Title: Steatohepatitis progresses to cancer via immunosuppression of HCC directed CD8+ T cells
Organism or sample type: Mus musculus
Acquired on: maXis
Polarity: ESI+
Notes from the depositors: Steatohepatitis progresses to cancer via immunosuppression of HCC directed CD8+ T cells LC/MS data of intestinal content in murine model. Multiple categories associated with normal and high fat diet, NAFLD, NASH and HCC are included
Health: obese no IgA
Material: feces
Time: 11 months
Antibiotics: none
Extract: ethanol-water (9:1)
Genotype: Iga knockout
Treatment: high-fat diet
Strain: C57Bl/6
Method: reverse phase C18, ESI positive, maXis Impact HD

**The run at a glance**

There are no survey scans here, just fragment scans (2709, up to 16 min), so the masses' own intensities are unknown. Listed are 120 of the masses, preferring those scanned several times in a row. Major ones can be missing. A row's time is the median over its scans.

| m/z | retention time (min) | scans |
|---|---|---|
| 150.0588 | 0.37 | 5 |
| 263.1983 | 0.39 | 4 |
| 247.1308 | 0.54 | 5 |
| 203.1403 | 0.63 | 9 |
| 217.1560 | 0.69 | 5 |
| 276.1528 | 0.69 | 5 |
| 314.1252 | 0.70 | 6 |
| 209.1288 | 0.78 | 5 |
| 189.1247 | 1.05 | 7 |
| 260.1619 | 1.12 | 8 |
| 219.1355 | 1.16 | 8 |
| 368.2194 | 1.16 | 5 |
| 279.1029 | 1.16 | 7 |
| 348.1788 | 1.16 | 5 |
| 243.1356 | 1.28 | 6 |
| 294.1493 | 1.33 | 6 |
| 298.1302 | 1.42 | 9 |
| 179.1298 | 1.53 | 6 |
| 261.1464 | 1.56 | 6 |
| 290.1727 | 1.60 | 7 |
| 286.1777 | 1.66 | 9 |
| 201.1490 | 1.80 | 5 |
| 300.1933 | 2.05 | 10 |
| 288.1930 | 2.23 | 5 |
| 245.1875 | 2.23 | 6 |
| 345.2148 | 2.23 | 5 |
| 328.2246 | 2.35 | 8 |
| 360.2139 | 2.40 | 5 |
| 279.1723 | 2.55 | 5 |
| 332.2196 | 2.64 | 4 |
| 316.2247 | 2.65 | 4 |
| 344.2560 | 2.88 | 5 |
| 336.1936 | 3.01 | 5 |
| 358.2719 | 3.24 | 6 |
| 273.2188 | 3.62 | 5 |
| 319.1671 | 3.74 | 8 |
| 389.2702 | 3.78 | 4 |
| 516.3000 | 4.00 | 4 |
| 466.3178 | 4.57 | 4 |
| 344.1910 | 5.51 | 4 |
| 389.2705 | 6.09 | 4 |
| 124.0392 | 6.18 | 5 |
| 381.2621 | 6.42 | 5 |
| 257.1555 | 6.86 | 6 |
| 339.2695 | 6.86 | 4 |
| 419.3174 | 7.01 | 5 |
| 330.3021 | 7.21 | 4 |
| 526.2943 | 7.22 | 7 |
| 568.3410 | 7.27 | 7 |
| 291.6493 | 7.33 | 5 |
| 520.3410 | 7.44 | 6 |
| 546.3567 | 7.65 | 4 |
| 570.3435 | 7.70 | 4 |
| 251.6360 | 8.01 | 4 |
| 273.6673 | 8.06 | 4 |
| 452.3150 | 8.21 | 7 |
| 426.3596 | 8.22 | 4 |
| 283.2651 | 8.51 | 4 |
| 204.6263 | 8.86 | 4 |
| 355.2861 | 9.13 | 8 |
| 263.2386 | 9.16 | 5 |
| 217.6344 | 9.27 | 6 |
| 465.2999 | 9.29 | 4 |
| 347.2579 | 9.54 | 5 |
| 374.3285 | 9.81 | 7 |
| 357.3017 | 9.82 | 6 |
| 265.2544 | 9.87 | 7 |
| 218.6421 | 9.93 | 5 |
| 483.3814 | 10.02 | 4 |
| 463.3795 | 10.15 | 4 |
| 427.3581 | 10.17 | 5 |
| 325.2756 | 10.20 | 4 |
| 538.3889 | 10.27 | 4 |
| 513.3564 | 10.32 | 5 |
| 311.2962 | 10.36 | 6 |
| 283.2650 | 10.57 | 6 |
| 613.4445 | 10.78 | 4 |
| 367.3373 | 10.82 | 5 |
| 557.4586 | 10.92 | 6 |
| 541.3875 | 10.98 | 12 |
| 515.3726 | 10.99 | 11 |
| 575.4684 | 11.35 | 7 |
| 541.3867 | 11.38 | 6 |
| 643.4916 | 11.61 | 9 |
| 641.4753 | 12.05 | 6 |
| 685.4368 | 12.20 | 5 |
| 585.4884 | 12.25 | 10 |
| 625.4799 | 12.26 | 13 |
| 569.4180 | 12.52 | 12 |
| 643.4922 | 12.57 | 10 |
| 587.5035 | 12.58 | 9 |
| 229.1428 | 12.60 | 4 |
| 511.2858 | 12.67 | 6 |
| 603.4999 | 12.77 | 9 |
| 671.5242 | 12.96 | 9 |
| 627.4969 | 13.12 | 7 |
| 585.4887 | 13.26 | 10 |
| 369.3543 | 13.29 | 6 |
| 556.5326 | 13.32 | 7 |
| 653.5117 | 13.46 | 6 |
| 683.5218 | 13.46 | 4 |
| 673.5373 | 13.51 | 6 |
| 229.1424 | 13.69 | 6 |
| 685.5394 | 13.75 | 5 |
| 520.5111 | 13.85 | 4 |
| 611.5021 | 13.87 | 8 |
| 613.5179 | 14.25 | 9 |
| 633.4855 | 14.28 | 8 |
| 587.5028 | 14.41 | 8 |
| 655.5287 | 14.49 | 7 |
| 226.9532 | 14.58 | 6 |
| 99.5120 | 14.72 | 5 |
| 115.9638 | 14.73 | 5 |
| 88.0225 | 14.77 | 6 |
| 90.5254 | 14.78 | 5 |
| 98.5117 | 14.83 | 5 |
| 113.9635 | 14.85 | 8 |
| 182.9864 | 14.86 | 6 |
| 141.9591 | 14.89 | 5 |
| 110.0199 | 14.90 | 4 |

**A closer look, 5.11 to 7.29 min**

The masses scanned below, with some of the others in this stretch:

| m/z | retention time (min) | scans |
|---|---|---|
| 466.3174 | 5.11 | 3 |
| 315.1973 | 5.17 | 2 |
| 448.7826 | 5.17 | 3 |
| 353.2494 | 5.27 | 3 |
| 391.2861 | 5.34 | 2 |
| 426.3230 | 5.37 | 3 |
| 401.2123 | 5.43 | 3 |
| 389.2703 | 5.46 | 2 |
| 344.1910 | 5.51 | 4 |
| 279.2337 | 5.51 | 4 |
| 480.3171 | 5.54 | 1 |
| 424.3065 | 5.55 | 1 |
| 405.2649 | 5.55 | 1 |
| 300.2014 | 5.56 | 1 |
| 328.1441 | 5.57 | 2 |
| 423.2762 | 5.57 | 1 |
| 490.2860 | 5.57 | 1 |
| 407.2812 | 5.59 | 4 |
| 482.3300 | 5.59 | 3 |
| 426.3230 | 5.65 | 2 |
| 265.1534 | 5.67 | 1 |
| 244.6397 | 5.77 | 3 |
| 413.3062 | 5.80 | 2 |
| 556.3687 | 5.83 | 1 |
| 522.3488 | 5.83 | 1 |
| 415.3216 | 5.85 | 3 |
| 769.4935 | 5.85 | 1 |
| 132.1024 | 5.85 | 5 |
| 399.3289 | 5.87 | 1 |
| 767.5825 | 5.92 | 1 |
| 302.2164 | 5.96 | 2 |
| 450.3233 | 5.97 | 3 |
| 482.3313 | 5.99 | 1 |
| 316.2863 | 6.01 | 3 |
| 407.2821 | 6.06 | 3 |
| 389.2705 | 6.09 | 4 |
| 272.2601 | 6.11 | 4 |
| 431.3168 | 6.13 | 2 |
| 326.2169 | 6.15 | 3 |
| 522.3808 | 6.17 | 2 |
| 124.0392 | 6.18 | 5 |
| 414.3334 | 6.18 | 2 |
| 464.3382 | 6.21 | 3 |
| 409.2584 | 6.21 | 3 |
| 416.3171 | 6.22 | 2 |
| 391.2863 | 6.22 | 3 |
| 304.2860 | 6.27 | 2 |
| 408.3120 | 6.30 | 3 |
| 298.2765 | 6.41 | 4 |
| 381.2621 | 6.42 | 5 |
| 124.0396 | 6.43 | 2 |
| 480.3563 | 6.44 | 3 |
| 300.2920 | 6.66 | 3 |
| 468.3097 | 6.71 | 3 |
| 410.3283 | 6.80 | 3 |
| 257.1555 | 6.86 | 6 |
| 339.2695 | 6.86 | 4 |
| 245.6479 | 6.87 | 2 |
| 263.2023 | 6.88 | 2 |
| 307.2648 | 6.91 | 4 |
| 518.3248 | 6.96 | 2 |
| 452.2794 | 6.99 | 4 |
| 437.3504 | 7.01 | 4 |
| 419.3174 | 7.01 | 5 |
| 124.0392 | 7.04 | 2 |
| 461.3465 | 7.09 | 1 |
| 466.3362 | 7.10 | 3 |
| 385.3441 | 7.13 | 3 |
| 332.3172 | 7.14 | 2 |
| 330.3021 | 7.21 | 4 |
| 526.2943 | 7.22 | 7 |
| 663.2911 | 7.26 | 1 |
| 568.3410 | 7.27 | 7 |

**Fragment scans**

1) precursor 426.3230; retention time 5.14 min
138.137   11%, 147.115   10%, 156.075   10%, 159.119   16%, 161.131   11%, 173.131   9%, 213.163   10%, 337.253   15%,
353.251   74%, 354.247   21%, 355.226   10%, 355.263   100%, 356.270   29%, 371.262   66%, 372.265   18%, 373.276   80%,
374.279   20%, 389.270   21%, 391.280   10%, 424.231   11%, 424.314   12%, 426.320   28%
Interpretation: [M+NH4]+ of C24H40O5; probably cholic acid, CC(CCC(=O)O)C1CCC2C3C(O)CC4CC(O)CCC4(C)C3CC(O)C12C or a near isomer.

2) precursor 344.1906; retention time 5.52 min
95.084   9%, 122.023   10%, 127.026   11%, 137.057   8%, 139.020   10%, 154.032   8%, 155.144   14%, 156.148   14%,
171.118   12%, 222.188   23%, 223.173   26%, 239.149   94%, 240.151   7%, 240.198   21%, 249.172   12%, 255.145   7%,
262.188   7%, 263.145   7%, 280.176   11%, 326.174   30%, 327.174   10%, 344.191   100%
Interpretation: Best ion formula, uncertain: C17H30NO4S+. A better scan would help confirm this.

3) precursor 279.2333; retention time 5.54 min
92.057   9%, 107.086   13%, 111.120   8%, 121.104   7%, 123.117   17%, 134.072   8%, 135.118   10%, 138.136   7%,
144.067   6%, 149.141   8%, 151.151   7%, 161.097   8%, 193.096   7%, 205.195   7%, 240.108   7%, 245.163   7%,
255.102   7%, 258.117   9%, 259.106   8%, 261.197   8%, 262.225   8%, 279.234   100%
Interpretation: The ion is C18H31O2+.

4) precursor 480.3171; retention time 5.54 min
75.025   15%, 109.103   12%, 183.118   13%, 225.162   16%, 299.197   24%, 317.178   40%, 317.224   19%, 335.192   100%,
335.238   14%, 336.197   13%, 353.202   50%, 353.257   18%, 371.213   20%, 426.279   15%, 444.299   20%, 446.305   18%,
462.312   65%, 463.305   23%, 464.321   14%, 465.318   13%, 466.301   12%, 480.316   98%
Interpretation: Best ion formula, uncertain: C27H46NO4S+. A better scan would help confirm this. Confidence 0.79.
Peaks: 480.316: C27H46NO4S+ precursor; 466.301: C26H44NO4S+ (loss of CH2); 426.279: C24H42O4S+•; 371.213: C19H33NO4S+•; 353.257: C20H35NO4+•; 353.202: C19H31NO3S+•; 335.192: C19H29NO2S+•; 317.178: C16H29O4S+; 225.162: C17H21+; 183.118: C14H15+; 75.025: C3H7S+
Candidates for C27H45NO4S [M+H]+, with the chance of each: CSCCNC(=O)CCC(C)C1CCC2C3C(=O)CC4CC(O)CCC4(C)C3CC(O)C12C: 10%; other: 90%

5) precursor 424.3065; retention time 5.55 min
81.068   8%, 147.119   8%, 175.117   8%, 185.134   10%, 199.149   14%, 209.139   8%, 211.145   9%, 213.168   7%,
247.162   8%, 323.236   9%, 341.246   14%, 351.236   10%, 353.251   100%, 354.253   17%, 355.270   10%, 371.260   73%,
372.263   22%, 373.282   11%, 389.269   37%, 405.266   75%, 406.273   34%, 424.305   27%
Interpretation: C24H42NO5+; most likely C24H38O5 as [M+NH4]+. No structure assigned.

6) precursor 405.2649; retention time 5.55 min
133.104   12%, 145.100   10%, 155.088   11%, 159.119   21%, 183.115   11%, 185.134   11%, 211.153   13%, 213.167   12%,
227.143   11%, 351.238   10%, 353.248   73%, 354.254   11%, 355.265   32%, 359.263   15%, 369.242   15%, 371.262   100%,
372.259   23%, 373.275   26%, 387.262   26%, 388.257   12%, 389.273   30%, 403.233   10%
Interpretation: The ion is C24H37O5+. A better scan would help confirm this.

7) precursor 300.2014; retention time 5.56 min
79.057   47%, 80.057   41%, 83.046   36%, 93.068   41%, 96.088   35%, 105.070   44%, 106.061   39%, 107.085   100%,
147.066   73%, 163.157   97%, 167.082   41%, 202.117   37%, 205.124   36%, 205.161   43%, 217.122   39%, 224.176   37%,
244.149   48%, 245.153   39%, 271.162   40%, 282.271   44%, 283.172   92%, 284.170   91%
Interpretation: Best ion formula, uncertain: C16H30NO2S+. A better scan would help confirm this.

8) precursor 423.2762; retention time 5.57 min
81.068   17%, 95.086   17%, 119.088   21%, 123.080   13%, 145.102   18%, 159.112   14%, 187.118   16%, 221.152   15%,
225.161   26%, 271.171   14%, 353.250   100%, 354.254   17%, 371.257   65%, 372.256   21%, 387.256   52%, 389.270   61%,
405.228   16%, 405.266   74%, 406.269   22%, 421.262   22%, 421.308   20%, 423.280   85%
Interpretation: Formula candidates: C25H35N4O2+ 0.25. Fragments with one fitting formula: 145.102 C11H13+, 95.086 C7H11+.

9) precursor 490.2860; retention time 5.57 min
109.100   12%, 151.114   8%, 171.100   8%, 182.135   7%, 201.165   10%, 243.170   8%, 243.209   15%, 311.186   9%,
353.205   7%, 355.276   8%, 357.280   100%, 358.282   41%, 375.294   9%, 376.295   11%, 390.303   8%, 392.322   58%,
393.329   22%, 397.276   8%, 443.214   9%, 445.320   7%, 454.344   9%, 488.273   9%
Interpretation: The ion is C24H44NO7S+.

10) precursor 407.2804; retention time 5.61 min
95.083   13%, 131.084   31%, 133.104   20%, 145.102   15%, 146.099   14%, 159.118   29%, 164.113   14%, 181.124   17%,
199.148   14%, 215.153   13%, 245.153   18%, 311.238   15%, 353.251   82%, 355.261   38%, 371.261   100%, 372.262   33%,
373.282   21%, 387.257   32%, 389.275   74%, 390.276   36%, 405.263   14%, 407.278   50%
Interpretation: C24H39O5+; most likely C24H38O5 as [M+H]+. No structure assigned.

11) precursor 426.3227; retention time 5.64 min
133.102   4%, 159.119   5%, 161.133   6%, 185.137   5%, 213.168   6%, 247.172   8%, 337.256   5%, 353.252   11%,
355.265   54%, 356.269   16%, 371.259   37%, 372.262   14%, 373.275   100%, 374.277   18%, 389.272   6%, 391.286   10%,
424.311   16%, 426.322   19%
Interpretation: C24H44NO5+; most likely C24H40O5 as [M+NH4]+. No structure assigned. A better scan would help confirm this. Confidence 0.90.
Peaks: 426.322: C24H44NO5+ precursor; 391.286: C24H39O4+ (loss of H2O + NH3); 373.275: C24H37O3+ (loss of 2 H2O + NH3); 355.265: C24H35O2+; 161.133: C12H17+; 133.102: C10H13+
Candidates for C24H40O5 [M+NH4]+, with the chance of each: cholic acid, CC(CCC(=O)O)C1CCC2C3C(O)CC4CC(O)CCC4(C)C3CC(O)C12C: 9%; 3alpha,11beta,12beta-Trihydroxy-5beta-cholan-24-oic Acid, CC(CCC(=O)O)C1CCC2C3CCC4CC(O)CCC4(C)C3C(O)C(O)C12C: 8%; 1,3,12-Trihydroxycholan-24-oic acid, CC(CCC(=O)O)C1CCC2C3CCC4CC(O)CC(O)C4(C)C3CC(O)C12C: 7%; Muricholic acid, CC(CCC(=O)O)C1CCC2C3C(O)C(O)C4CC(O)CCC4(C)C3CCC12C: 7%; 3a,4b,12a-Trihydroxy-5b-cholanoic acid, CC(CCC(=O)O)C1CCC2C3CCC4C(O)C(O)CCC4(C)C3CC(O)C12C: 7%; other: 62%

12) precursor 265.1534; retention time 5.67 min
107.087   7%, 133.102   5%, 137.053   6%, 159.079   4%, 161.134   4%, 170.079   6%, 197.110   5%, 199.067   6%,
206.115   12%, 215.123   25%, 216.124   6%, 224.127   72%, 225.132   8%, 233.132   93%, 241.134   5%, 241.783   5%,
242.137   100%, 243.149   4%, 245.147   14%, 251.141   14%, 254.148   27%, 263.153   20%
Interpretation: Neutral losses: HF to 245.147. Fragments with one fitting formula: 107.087 C8H11+.

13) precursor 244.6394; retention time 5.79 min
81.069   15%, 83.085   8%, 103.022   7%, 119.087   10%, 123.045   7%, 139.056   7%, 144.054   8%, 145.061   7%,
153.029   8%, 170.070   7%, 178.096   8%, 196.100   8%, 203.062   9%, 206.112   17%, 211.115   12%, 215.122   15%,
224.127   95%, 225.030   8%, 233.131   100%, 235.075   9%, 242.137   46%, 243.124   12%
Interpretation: Unassigned.

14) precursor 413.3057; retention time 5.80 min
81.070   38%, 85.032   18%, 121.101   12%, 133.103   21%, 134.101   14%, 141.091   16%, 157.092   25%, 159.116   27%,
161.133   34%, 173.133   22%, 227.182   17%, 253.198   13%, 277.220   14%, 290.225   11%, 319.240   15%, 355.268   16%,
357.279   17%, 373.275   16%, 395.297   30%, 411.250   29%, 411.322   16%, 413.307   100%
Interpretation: Best ion formula, uncertain: C27H41O3+.

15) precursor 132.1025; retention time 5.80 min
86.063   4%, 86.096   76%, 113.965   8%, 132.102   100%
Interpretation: Tentatively Leucine, CC(C)CC(N)C(=O)O or a related isomer (C6H13NO2, [M+H]+). Confidence 0.61.
Peaks: 132.102: C6H14NO2+ precursor; 86.096: C5H12N+ (loss of CH2O2)

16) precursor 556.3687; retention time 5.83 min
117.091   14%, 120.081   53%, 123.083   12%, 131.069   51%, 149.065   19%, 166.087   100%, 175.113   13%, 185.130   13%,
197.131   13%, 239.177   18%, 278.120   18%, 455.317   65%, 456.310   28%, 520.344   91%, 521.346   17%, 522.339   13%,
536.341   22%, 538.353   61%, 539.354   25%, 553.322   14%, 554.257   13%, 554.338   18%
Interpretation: C33H50NO6+; most likely C33H49NO6 as [M+H]+. No structure assigned. A better scan would help confirm this. Confidence 0.72.
Peaks: 538.353: C33H48NO5+ (loss of H2O); 520.344: C33H46NO4+ (loss of 2 H2O); 456.310: C28H42NO4+; 455.317: C29H43O4+; 197.131: C15H17+; 175.113: C12H15O+; 166.087: C9H12NO2+; 120.081: C8H10N+; 117.091: C6H13O2+
Candidates for C33H49NO6 [M+H]+, with the chance of each: Phe-CA, CC(CCC(=O)NC(Cc1ccccc1)C(=O)O)C1CCC2C3C(O)CC4CC(O)CCC4(C)C3CC(O)C12C: 7%; COC(=O)C(NC(=O)CCC(C)C1CCC2C3C(O)CC4CC(O)CCC4(C)C3CC(O)C12C)c1ccccc1: 4%; other: 89%

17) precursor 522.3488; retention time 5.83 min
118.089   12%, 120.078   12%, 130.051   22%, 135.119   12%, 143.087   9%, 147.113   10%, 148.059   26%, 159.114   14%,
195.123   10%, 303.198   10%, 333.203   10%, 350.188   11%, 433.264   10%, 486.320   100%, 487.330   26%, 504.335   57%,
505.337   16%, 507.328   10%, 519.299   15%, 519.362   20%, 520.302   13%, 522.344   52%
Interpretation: The ion is C29H48NO7+. A better scan would help confirm this. Confidence 0.93.
Peaks: 522.344: C29H48NO7+ precursor; 504.335: C29H46NO6+ (loss of H2O); 487.330: C29H45NO5+•; 486.320: C29H44NO5+ (loss of 2 H2O); 195.123: C8H19O5+; 143.087: C11H11+; 130.051: C5H8NO3+

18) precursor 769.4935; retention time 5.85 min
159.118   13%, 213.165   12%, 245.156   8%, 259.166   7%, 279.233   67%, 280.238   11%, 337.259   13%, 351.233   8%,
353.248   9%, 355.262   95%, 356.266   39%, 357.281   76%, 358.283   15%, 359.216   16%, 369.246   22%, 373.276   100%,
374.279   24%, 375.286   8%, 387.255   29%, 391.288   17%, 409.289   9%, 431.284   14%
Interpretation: Fragments with one fitting formula: 159.118 C12H15+.

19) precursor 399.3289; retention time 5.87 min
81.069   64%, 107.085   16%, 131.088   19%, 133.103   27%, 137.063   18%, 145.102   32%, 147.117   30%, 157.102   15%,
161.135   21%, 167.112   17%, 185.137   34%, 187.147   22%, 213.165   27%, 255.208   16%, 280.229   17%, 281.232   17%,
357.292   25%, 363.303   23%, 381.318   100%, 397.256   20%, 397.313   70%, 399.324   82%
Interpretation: Best ion formula, uncertain: C27H43O2+.

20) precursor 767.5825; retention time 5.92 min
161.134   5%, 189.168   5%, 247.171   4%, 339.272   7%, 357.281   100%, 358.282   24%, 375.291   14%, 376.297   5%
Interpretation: C48H79O7+; most likely C48H78O7 as [M+H]+. No structure assigned. Confidence 0.89.
Peaks: 375.291: C24H39O3+; 357.281: C24H37O2+; 247.171: C16H23O2+
Candidates for C48H78O7 [M+H]+, with the chance of each: CC(CCC(=O)OC1CCC2(C)C(C1)CC(O)C1C2CCC2(C)C(C(C)CCC(=O)O)CCC12)C1CCC2C3C(O)CC4CC(O)CCC4(C)C3CCC12C: 12%; CC(CCC(=O)OC1CCC2(C)C(CCC3C2CC(O)C2(C)C(C(C)CCC(=O)O)CCC32)C1)C1CCC2C3CCC4CC(O)CCC4(C)C3CC(O)C12C: 8%; CC(CCC(=O)O)C1CCC2C3C(O)CC4CC(OC(=O)CCC(C)C5CCC6C7CCC8CC(O)CCC8(C)C7CC(O)C56C)CCC4(C)C3CCC12C: 3%; CC(CCC(=O)OC1CCC2(C)C(C1)CC(O)C1C2CCC2(C)C(C(C)CCC(=O)O)CCC12)C1CCC2C3CC(O)C4CC(O)CCC4(C)C3CCC12C: 3%; CC(CCC(=O)OC1CC2CC(O)CCC2(C)C2CCC3(C)C(C(C)CCC(=O)O)CCC3C12)C1CCC2C3C(O)CC4CC(O)CCC4(C)C3CCC12C: 3%; other: 71%

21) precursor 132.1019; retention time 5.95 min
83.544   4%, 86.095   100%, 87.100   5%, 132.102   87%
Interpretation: Best ion formula, uncertain: C6H14NO2+. A better scan would help confirm this.

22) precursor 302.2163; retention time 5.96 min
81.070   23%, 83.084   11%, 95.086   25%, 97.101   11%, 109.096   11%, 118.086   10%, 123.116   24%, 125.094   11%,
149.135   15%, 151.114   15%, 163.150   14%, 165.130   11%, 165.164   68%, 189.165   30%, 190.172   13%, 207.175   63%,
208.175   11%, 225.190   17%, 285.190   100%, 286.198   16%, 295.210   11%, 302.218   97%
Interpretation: Formula candidates: C16H32NO2S+ 0.57. Top candidate: [M+H]+ of C16H31NO2S. Assuming C16H32NO2S+: fragment formulas: 285.190 C16H29O2S+, 207.175 C14H23O+, 189.165 C14H21+, 165.164 C12H21+, 123.116 C9H15+, 118.086 C5H12NO2+, 97.101 C7H13+, 95.086 C7H11+, 81.070 C6H9+. Neutral losses: NH3 to 285.190.

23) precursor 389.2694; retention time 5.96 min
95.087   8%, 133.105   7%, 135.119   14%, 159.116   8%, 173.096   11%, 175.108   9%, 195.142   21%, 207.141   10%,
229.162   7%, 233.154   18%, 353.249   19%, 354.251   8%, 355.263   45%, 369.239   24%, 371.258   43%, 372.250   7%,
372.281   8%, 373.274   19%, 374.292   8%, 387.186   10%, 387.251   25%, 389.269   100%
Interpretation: The ion is C24H37O4+.

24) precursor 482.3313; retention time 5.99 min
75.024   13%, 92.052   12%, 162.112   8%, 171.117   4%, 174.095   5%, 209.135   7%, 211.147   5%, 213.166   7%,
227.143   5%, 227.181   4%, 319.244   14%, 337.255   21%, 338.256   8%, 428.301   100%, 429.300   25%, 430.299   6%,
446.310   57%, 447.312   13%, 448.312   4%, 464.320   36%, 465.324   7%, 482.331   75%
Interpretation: Tentatively CSCCNC(=O)CCC(C)C1CCC2C3C(O)CC4CC(O)CCC4(C)C3CC(O)C12C or a related isomer (C27H47NO4S, [M+H]+). Confidence 0.52. Likely class: Steroids and steroid derivatives.
Peaks: 482.331: C27H48NO4S+ precursor; 464.320: C27H46NO3S+ (loss of H2O); 446.310: C27H44NO2S+ (loss of 2 H2O); 430.299: C23H44NO4S+ (loss of C4H4); 429.300: C24H45O4S+ (loss of C3H3N); 428.301: C27H42NOS+ (loss of 3 H2O); 227.181: C17H23+; 227.143: C16H19O+; 213.166: C13H25S+; 211.147: C16H19+; 209.135: C13H21S+; 174.095: C8H16NOS+; 171.117: C13H15+; 162.112: C7H16NO3+; 92.052: C3H10NS+
Candidates for C27H47NO4S [M+H]+, with the chance of each: CSCCNC(=O)CCC(C)C1CCC2C3C(O)CC4CC(O)CCC4(C)C3CC(O)C12C: 41%; CSCCNC(=O)CCC(C)C1CCC2C3C(O)C(O)C4CC(O)CCC4(C)C3CCC12C: 12%; other: 47%

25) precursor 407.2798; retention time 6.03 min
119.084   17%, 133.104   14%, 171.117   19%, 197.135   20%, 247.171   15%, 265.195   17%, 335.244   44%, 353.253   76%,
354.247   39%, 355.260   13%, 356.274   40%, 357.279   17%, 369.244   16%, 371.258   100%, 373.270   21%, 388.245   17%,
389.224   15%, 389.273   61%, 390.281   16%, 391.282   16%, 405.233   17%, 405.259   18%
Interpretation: The ion is C24H39O5+.

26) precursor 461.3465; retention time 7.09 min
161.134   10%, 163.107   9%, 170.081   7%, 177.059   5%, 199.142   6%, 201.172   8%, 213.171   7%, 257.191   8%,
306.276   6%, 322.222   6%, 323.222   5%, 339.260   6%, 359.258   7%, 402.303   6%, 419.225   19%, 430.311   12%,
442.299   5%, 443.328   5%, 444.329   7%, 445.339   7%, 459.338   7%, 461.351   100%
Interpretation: Fragments with one fitting formula: 163.107 C6H15N2O3+.

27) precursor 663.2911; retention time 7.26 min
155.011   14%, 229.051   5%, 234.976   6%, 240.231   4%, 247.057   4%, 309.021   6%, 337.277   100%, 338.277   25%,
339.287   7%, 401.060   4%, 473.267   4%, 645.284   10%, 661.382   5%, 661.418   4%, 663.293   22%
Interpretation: Formula candidates: C34H44N2NaO10+ 0.75. Top candidate: [M+Na]+ of C34H44N2O10. Assuming C34H44N2NaO10+: peaks explained: 645.284 C34H42N2NaO9+, 240.231 C15H30NO+, 229.051 C13H9O4+.

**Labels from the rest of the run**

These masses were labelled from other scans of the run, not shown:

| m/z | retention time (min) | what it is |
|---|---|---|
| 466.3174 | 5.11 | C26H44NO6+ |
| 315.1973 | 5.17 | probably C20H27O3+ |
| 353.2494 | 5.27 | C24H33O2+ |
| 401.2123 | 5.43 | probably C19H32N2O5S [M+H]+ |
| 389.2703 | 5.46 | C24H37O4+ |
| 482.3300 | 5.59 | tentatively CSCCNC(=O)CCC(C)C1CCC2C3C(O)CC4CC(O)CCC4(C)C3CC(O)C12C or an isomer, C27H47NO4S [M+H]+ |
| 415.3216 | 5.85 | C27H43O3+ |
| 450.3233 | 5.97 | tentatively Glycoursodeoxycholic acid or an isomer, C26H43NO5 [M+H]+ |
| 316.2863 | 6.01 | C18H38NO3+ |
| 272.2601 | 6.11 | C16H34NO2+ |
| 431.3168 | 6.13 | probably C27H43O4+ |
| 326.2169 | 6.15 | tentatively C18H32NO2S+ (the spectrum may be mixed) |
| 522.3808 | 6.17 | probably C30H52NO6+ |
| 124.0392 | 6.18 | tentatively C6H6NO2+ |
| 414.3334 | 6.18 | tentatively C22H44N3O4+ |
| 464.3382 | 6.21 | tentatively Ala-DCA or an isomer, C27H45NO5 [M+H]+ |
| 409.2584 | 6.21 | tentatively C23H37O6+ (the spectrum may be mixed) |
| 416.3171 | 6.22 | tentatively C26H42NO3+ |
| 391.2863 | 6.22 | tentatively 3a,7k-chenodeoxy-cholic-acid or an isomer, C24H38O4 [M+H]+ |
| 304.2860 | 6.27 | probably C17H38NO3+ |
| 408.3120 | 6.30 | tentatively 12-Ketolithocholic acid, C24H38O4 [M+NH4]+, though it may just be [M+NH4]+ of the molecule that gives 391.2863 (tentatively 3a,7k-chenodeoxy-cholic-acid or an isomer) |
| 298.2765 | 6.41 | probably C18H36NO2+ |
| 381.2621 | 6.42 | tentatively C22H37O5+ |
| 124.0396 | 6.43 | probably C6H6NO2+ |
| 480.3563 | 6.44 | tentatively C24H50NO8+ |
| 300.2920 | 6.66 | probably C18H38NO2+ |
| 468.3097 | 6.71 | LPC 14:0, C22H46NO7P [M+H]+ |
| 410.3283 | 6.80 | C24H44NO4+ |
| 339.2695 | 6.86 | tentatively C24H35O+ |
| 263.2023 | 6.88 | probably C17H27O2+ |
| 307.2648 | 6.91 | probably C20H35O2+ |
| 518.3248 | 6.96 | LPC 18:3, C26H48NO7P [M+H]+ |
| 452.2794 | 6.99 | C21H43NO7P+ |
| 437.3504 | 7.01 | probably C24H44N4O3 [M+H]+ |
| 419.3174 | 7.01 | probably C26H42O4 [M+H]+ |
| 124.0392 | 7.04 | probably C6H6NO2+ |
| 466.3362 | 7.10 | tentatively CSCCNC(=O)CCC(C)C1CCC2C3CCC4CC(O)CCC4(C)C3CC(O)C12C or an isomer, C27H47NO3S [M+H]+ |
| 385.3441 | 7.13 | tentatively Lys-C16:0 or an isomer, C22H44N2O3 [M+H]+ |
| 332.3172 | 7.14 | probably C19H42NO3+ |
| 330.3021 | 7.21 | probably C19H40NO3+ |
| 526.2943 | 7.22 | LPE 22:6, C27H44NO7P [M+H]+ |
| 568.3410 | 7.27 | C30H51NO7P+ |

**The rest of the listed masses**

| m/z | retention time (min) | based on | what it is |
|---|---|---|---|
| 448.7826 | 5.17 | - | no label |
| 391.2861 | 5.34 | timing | probably [M+H-H2O]+ of the molecule that gives 426.3230 (likely cholic acid or an isomer) |
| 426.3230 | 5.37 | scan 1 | likely cholic acid or an isomer, C24H40O5 [M+NH4]+ |
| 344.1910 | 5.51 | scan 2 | tentatively C17H30NO4S+ |
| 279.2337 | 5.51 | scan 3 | probably C18H31O2+ |
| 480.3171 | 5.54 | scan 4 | tentatively C27H46NO4S+ |
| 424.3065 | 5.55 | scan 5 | probably C24H38O5 [M+NH4]+ |
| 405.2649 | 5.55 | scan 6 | probably C24H37O5+ |
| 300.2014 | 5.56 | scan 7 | tentatively C16H30NO2S+ |
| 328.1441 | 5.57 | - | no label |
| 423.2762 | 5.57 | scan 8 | no label |
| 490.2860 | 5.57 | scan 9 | probably C24H44NO7S+ |
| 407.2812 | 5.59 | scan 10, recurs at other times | probably C24H38O5 [M+H]+ (perhaps background, or a peak's tail) |
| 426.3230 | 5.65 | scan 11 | probably C24H40O5 [M+NH4]+ |
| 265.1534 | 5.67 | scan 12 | no label |
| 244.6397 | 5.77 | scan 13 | no label |
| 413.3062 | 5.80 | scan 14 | tentatively C27H41O3+ |
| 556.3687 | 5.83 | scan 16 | probably C33H49NO6 [M+H]+ |
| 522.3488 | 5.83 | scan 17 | probably C29H48NO7+ |
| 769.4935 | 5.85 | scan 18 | no label |
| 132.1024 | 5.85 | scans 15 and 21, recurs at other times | tentatively Leucine or an isomer, C6H13NO2 [M+H]+ (perhaps background, or a peak's tail) |
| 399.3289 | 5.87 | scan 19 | tentatively C27H43O2+ |
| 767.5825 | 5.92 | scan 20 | probably C48H78O7 [M+H]+ |
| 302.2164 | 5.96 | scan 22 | no label |
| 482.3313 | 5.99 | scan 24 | tentatively CSCCNC(=O)CCC(C)C1CCC2C3C(O)CC4CC(O)CCC4(C)C3CC(O)C12C or an isomer, C27H47NO4S [M+H]+ |
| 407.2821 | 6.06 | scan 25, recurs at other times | probably C24H39O5+ (perhaps background, or a peak's tail) |
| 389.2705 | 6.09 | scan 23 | probably C24H37O4+ |
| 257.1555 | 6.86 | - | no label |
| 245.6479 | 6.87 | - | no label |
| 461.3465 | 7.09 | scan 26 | no label |
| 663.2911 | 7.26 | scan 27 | no label |

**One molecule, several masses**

- At 5.37 min, 2 masses probably come from one molecule, likely cholic acid or an isomer (C24H40O5): 426.3230 [M+NH4]+ and 391.2861 [M+H-H2O]+.